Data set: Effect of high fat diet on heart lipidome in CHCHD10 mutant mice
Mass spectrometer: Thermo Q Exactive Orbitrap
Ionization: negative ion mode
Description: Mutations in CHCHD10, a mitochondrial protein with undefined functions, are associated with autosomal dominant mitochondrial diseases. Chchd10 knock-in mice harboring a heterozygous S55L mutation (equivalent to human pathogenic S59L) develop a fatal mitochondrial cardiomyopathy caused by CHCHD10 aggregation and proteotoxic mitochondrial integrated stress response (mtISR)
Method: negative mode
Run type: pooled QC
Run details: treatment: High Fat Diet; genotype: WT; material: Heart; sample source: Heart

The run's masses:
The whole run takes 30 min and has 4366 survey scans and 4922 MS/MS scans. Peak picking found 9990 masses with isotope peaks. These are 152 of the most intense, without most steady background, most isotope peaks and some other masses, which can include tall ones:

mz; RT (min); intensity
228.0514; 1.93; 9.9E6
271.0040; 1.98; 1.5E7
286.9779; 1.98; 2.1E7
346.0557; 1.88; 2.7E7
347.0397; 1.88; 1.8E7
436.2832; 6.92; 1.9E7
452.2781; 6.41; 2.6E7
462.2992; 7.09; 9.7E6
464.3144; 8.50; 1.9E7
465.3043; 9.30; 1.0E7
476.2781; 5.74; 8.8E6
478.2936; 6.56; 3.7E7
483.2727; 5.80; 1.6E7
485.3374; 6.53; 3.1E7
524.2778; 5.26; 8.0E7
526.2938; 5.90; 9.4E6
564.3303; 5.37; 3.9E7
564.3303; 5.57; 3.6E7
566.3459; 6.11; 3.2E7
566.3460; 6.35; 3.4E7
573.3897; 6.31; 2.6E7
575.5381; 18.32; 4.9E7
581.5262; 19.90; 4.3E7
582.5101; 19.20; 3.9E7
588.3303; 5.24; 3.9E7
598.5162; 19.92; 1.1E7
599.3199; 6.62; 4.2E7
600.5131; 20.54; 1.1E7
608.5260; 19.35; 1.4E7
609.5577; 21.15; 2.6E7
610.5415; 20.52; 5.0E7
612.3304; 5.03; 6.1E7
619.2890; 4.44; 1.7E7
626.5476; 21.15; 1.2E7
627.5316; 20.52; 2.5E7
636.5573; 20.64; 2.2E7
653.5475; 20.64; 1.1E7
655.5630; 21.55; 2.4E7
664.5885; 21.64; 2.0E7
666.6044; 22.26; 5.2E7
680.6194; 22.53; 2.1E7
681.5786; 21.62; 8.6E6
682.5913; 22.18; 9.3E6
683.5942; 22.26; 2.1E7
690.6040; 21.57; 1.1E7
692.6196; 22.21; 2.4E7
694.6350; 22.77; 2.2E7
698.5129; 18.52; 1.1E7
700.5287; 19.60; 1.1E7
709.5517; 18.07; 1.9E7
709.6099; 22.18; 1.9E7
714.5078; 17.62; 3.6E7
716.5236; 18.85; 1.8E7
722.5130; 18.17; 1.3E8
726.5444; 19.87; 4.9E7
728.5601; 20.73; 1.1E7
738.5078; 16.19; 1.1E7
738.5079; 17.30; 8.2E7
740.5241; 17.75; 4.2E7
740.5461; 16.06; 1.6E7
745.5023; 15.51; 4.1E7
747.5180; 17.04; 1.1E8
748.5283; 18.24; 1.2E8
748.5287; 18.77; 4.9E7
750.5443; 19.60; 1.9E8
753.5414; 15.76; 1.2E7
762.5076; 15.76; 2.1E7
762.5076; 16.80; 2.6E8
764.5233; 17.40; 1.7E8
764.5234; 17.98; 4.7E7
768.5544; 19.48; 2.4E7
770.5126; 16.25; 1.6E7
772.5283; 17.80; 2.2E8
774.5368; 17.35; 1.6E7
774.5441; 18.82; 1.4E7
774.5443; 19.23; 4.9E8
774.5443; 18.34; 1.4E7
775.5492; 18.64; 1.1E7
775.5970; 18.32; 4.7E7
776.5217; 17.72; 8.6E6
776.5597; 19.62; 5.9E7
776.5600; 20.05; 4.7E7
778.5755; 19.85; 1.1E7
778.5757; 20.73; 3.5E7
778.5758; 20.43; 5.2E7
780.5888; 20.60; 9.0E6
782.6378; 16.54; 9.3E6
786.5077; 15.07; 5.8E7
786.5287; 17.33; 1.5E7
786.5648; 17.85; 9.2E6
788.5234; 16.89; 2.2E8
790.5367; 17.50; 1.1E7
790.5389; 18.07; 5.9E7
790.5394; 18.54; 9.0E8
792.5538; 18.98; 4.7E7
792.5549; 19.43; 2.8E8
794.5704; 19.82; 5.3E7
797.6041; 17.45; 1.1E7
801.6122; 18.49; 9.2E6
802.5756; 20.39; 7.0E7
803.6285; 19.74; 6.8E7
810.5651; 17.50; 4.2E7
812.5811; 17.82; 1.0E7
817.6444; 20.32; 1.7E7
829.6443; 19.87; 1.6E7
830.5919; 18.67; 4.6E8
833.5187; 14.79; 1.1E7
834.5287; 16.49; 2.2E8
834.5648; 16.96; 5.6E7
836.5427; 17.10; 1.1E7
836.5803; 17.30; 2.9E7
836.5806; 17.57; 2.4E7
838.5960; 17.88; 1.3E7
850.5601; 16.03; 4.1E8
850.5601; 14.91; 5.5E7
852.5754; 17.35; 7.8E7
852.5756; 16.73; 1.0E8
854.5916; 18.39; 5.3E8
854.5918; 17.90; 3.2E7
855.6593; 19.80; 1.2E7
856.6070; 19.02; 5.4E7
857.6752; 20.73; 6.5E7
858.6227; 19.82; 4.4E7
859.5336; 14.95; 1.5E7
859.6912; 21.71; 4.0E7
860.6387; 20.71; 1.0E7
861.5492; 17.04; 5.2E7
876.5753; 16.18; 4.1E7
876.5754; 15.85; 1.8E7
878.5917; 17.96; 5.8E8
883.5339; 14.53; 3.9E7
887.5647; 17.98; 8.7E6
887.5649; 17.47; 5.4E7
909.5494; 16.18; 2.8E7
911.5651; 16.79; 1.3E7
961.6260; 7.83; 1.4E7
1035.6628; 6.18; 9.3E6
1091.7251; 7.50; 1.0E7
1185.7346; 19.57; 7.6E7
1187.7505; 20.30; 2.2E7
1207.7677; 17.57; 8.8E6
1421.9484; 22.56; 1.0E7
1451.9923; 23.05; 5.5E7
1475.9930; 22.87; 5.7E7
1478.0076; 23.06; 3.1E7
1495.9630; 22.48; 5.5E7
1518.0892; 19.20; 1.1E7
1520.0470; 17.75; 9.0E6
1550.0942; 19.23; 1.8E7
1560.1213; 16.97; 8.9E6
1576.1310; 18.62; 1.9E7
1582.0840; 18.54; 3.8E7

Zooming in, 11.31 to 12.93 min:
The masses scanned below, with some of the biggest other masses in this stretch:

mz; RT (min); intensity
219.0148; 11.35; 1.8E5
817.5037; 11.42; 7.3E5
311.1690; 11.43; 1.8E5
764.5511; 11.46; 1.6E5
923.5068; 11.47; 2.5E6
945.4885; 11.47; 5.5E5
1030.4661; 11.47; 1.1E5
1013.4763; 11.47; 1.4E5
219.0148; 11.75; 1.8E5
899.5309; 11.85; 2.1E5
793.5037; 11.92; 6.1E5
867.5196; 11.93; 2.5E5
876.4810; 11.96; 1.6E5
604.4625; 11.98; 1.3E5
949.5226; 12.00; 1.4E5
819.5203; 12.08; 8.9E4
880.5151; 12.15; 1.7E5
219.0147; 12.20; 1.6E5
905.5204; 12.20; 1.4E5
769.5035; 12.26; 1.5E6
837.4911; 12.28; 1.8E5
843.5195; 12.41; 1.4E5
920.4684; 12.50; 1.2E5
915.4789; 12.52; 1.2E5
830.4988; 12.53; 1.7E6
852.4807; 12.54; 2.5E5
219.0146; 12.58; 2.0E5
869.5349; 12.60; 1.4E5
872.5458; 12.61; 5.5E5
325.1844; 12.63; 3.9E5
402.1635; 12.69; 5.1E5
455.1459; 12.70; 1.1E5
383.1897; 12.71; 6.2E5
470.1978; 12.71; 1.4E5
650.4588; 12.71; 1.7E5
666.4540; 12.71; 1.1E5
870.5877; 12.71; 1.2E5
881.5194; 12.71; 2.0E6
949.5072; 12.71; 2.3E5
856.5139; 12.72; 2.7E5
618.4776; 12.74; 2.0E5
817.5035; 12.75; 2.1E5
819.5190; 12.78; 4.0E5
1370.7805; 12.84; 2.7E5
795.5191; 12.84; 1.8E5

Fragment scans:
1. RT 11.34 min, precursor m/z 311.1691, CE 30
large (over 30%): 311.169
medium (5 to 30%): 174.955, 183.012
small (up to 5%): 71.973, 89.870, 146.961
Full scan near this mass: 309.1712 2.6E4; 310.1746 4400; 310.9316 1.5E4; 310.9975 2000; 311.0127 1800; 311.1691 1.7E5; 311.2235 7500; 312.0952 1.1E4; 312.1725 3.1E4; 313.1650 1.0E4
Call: Composition C17H27O3S-; not identified further. A better scan would help confirm this.

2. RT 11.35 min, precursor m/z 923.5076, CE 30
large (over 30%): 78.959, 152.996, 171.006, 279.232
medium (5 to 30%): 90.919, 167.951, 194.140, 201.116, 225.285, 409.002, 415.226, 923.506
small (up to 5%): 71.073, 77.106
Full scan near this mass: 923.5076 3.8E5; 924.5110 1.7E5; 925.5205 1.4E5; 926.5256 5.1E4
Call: Likely formula C45H82O15P2 ([M-H]-, ion C45H81O15P2-). Class: Glycerophospholipids.
Peak formulas, by exact mass:
  78.959 = O3P-
  152.996 = C3H6O5P-
  171.006 = C3H8O6P-
  279.232 = C18H31O2-
  415.226 = C21H36O6P-
  923.506 = C45H81O15P2- precursor
Ranked candidates for C45H82O15P2 [M-H]-:
  CCCCCC=CCC=CCCCCCCCC(=O)OCC(COP(=O)(O)OCC(O)COP(=O)(O)OCC(O)CO)OC(=O)CCCCCCCC=CCC=CCCCCC (in silico), p=0.20
  CCCCCC=CCC=CCCCCCCCC(=O)OCC(O)COP(=O)(O)OCC(O)COP(=O)(O)OCC(O)COC(=O)CCCCCCCC=CCC=CCCCCC, p=0.09
  something else, p=0.71

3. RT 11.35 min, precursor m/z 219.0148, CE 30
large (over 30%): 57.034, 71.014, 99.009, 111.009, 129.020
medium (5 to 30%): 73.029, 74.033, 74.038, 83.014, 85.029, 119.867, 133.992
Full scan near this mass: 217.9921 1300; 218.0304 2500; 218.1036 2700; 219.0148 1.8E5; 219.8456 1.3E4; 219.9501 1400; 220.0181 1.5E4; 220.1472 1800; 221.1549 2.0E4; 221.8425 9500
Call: Composition C7H7O8-; not identified further.
Peak formulas, by exact mass:
  57.034 = C3H5O-
  71.014 = C3H3O2-
  73.029 = C3H5O2-
  83.014 = C4H3O2-
  85.029 = C4H5O2-
  99.009 = C4H3O3-
  111.009 = C5H3O3-
  129.020 = C5H5O4- (loss of C2H2O4)

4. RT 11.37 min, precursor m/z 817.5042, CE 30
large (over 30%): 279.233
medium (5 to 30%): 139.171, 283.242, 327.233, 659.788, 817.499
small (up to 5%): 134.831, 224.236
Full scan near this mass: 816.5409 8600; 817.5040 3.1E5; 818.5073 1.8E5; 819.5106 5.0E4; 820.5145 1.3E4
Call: Likely formula C46H75O10P ([M-H]-, ion C46H74O10P-). Class: Glycerophospholipids.
Peak formulas, by exact mass:
  279.233 = C18H31O2-
  283.242 = C21H31-
  327.233 = C22H31O2-
  817.499 = C46H74O10P- precursor

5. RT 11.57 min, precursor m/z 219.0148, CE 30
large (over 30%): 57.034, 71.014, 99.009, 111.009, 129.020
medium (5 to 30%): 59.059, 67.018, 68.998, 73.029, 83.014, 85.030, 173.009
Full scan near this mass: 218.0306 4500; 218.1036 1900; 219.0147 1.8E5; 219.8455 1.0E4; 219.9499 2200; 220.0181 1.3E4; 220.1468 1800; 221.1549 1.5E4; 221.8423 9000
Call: Composition C7H7O8-; not identified further.
Peak formulas, by exact mass:
  57.034 = C3H5O-
  67.018 = C4H3O-
  68.998 = C3HO2-
  71.014 = C3H3O2-
  73.029 = C3H5O2-
  83.014 = C4H3O2-
  85.030 = C4H5O2-
  99.009 = C4H3O3-
  111.009 = C5H3O3-
  129.020 = C5H5O4- (loss of C2H2O4)
  173.009 = C6H5O6- (loss of CH2O2)

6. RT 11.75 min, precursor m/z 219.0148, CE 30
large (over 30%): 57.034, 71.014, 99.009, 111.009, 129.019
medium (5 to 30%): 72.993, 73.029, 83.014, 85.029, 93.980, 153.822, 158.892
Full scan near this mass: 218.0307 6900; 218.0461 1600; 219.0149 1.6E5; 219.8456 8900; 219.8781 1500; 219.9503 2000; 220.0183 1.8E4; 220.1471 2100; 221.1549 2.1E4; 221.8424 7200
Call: Composition C7H7O8-; not identified further.
Peak formulas, by exact mass:
  57.034 = C3H5O-
  71.014 = C3H3O2-
  72.993 = C2HO3-
  73.029 = C3H5O2-
  83.014 = C4H3O2-
  85.029 = C4H5O2-
  99.009 = C4H3O3-
  111.009 = C5H3O3-
  129.019 = C5H5O4- (loss of C2H2O4)

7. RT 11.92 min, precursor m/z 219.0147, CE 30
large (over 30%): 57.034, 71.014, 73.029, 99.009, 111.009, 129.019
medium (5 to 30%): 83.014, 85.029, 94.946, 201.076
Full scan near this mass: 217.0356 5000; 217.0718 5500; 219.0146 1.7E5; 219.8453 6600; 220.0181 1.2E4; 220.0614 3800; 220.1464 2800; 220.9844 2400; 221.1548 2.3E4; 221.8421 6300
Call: Composition C7H7O8-; not identified further.
Peak formulas, by exact mass:
  57.034 = C3H5O-
  71.014 = C3H3O2-
  73.029 = C3H5O2-
  83.014 = C4H3O2-
  85.029 = C4H5O2-
  99.009 = C4H3O3-
  111.009 = C5H3O3-
  129.019 = C5H5O4- (loss of C2H2O4)

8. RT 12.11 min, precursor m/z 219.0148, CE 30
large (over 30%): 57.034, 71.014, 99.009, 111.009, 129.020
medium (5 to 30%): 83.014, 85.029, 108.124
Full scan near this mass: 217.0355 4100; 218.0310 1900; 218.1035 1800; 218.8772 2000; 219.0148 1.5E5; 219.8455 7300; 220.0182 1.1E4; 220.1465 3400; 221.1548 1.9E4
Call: Composition C7H7O8-; not identified further.
Peak formulas, by exact mass:
  57.034 = C3H5O-
  71.014 = C3H3O2-
  83.014 = C4H3O2-
  85.029 = C4H5O2-
  99.009 = C4H3O3-
  111.009 = C5H3O3-
  129.020 = C5H5O4- (loss of C2H2O4)

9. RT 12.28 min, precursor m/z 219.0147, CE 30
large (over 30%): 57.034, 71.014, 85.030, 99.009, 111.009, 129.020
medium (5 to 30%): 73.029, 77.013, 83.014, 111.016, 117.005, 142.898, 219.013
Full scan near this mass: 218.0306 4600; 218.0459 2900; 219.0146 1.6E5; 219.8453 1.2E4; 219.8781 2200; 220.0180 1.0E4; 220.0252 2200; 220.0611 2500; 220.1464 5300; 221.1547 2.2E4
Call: Composition C7H7O8-; not identified further.
Peak formulas, by exact mass:
  57.034 = C3H5O-
  71.014 = C3H3O2-
  73.029 = C3H5O2-
  83.014 = C4H3O2-
  85.030 = C4H5O2-
  99.009 = C4H3O3-
  111.009 = C5H3O3-
  129.020 = C5H5O4- (loss of C2H2O4)
  219.013 = C7H7O8- precursor

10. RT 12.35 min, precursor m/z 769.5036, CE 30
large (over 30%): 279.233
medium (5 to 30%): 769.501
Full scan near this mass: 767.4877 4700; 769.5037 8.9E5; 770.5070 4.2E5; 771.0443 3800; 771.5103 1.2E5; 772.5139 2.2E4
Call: Level 3: PG 18:2_18:2 | C42H75O10P | [M-H]-.
Peak formulas, by exact mass:
  279.233 = C18H31O2-
  769.501 = C42H74O10P- precursor

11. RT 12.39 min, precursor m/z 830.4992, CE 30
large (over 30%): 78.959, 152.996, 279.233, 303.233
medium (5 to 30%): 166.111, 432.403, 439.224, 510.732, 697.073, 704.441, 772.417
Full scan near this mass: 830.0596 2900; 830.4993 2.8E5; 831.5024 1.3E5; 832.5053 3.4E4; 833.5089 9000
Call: Likely formula C46H74NO10P ([M-H]-, ion C46H73NO10P-). Class: Glycerophospholipids.
Peak formulas, by exact mass:
  78.959 = O3P-
  152.996 = C3H6O5P-
  279.233 = C18H31O2-
  303.233 = C20H31O2-
  439.224 = C23H36O6P-
  704.441 = C40H65O8P-•
  772.417 = C42H63NO10P- (loss of C4H10)

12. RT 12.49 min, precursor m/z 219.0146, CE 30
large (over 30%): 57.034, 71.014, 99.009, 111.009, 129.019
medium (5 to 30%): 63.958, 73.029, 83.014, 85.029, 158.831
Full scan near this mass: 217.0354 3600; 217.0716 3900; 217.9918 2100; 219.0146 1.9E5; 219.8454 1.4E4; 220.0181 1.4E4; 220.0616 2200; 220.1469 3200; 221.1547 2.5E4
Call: Composition C7H7O8-; not identified further.
Peak formulas, by exact mass:
  57.034 = C3H5O-
  71.014 = C3H3O2-
  73.029 = C3H5O2-
  83.014 = C4H3O2-
  85.029 = C4H5O2-
  99.009 = C4H3O3-
  111.009 = C5H3O3-
  129.019 = C5H5O4- (loss of C2H2O4)

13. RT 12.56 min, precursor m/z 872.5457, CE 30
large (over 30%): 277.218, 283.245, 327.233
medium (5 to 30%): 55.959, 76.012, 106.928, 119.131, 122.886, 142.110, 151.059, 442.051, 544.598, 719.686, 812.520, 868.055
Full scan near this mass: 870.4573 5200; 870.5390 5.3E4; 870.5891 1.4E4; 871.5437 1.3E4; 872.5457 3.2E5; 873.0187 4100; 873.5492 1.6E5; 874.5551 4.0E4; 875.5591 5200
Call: [M+HCOO]- of PC 18:3_22:6, C48H78NO8P (rule-based lipid annotation).
Peak formulas, by exact mass:
  327.233 = C22H31O2-

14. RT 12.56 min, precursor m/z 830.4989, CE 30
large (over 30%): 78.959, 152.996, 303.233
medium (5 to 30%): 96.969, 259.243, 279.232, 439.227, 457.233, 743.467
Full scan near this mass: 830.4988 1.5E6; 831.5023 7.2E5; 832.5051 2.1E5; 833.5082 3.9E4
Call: Fragments are those of a phosphatidylserine. Mass fits PS 20:4_20:4, C46H74NO10P, as [M-H]-.
Peak formulas, by exact mass:
  78.959 = O3P-
  96.969 = H2O4P-
  152.996 = C3H6O5P-
  259.243 = C19H31-
  279.232 = C18H31O2-
  303.233 = C20H31O2-
  439.227 = C30H31O3-
  743.467 = C43H68O8P- (loss of C3H5NO2)

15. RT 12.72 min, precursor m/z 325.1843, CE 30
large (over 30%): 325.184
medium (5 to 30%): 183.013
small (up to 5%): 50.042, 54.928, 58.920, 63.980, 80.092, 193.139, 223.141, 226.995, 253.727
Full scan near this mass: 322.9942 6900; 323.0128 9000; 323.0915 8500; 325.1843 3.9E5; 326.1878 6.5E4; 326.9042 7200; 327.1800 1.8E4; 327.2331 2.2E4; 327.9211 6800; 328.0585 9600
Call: Likely formula C18H30O3S ([M-H]-, ion C18H29O3S-). Class: Benzene and substituted derivatives. A better scan would help confirm this.
Peak formulas, by exact mass:
  183.013 = C8H7O3S-
  325.184 = C18H29O3S- precursor
Ranked candidates for C18H30O3S [M-H]-:
  Dodecylbenzenesulfonic acid, CCCCCCCCCCCCc1ccc(S(=O)(=O)O)cc1, p=0.26
  2-dodecylbenzenesulfonic acid, CCCCCCCCCCCCc1ccccc1S(=O)(=O)O, p=0.07
  4-dodecan-3-ylbenzenesulfonic acid, CCCCCCCCCC(CC)c1ccc(S(=O)(=O)O)cc1, p=0.07
  something else, p=0.60

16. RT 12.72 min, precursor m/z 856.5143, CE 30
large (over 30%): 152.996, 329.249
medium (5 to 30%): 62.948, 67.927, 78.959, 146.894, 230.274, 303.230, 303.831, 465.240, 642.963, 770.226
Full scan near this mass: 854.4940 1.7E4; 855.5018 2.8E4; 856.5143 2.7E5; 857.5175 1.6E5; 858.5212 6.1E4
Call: A weak lead: PS 42:9, C48H76NO10P, [M-H]-.
Peak formulas, by exact mass:
  78.959 = O3P-
  152.996 = C3H6O5P-
  329.249 = C22H33O2-
  465.240 = C25H38O6P-

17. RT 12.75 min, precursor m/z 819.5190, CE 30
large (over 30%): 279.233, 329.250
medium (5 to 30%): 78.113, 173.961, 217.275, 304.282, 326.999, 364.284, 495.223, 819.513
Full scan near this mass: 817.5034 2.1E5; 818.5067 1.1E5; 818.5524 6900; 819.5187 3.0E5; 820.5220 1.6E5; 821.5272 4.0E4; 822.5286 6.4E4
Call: Likely formula C46H77O10P ([M-H]-, ion C46H76O10P-). Class: Glycerophospholipids.
Peak formulas, by exact mass:
  279.233 = C18H31O2-
  819.513 = C46H76O10P- precursor

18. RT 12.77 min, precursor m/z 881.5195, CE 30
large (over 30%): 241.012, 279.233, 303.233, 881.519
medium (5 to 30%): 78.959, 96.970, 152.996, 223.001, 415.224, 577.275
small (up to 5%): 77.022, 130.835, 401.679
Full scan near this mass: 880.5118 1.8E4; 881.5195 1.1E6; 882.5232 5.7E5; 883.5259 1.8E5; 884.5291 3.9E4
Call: Level 3: PI 18:2_20:4 | C47H79O13P | [M-H]-.
Peak formulas, by exact mass:
  78.959 = O3P-
  96.970 = H2O4P-
  152.996 = C3H6O5P-
  223.001 = C6H8O7P-
  241.012 = C6H10O8P-
  279.233 = C18H31O2-
  303.233 = C20H31O2-
  881.519 = C47H78O13P- precursor

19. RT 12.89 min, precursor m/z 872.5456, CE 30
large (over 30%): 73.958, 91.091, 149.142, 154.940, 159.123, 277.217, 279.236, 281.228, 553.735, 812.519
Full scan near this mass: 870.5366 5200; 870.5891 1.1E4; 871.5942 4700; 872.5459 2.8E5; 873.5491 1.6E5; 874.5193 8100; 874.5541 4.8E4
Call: Composition C49H79NO10P-; not identified further. A better scan would help confirm this.

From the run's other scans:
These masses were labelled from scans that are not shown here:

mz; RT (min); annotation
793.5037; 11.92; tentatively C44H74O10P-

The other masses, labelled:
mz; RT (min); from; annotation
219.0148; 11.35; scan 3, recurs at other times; C7H7O8- (perhaps background, or a peak's tail)
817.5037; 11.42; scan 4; probably C46H75O10P [M-H]-
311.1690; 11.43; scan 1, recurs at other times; probably C17H27O3S- (perhaps background, or a peak's tail)
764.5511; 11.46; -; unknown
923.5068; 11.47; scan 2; probably C45H82O15P2 [M-H]-
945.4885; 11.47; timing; probably [M+Na-2H]- of the molecule that gives 923.5068 (C45H82O15P2)
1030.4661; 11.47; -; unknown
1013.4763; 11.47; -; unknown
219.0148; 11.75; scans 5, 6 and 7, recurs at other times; C7H7O8- (perhaps background, or a peak's tail)
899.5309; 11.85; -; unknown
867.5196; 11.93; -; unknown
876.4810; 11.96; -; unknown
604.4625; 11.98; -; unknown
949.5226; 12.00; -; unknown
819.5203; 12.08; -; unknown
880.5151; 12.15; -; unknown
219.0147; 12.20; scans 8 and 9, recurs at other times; C7H7O8- (perhaps background, or a peak's tail)
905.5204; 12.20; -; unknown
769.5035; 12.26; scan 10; PG 18:2_18:2 or its isomer BMP, C42H75O10P [M-H]-
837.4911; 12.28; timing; probably [M-H+HCOONa]- of the molecule that gives 769.5035 (PG 18:2_18:2 or its isomer BMP)
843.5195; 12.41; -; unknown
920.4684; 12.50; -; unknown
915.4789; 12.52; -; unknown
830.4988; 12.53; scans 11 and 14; PS 20:4_20:4, C46H74NO10P [M-H]-
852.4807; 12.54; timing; probably [M+Na-2H]- of the molecule that gives 830.4988 (PS 20:4_20:4)
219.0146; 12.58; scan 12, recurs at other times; C7H7O8- (perhaps background, or a peak's tail)
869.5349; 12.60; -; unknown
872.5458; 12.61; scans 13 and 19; PC 18:3_22:6, C48H78NO8P [M+HCOO]-
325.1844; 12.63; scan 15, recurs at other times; probably C18H30O3S [M-H]- (perhaps background, or a peak's tail)
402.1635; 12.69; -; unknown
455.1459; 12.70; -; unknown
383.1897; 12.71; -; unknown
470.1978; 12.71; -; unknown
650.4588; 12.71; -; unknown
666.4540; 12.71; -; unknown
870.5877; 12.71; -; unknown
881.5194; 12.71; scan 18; PI 18:2_20:4, C47H79O13P [M-H]-
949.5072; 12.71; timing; probably [M-H+HCOONa]- of the molecule that gives 881.5194 (PI 18:2_20:4)
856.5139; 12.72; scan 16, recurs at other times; tentatively PS 42:9, C48H76NO10P [M-H]- (perhaps background, or a peak's tail)
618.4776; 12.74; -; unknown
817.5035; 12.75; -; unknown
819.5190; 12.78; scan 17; probably C46H77O10P [M-H]-
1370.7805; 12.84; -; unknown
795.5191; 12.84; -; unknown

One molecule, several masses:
- At 11.47 min, 2 masses probably come from one molecule, C45H82O15P2: 923.5068 [M-H]- and 945.4885 [M+Na-2H]-.
- At 12.26 min, 2 masses probably come from one molecule, PG 18:2_18:2 or its isomer BMP (C42H75O10P): 769.5035 [M-H]- and 837.4911 [M-H+HCOONa]-.
- At 12.53 min, 2 masses probably come from one molecule, PS 20:4_20:4 (C46H74NO10P): 830.4988 [M-H]- and 852.4807 [M+Na-2H]-.
- At 12.71 min, 2 masses probably come from one molecule, PI 18:2_20:4 (C47H79O13P): 881.5194 [M-H]- and 949.5072 [M-H+HCOONa]-.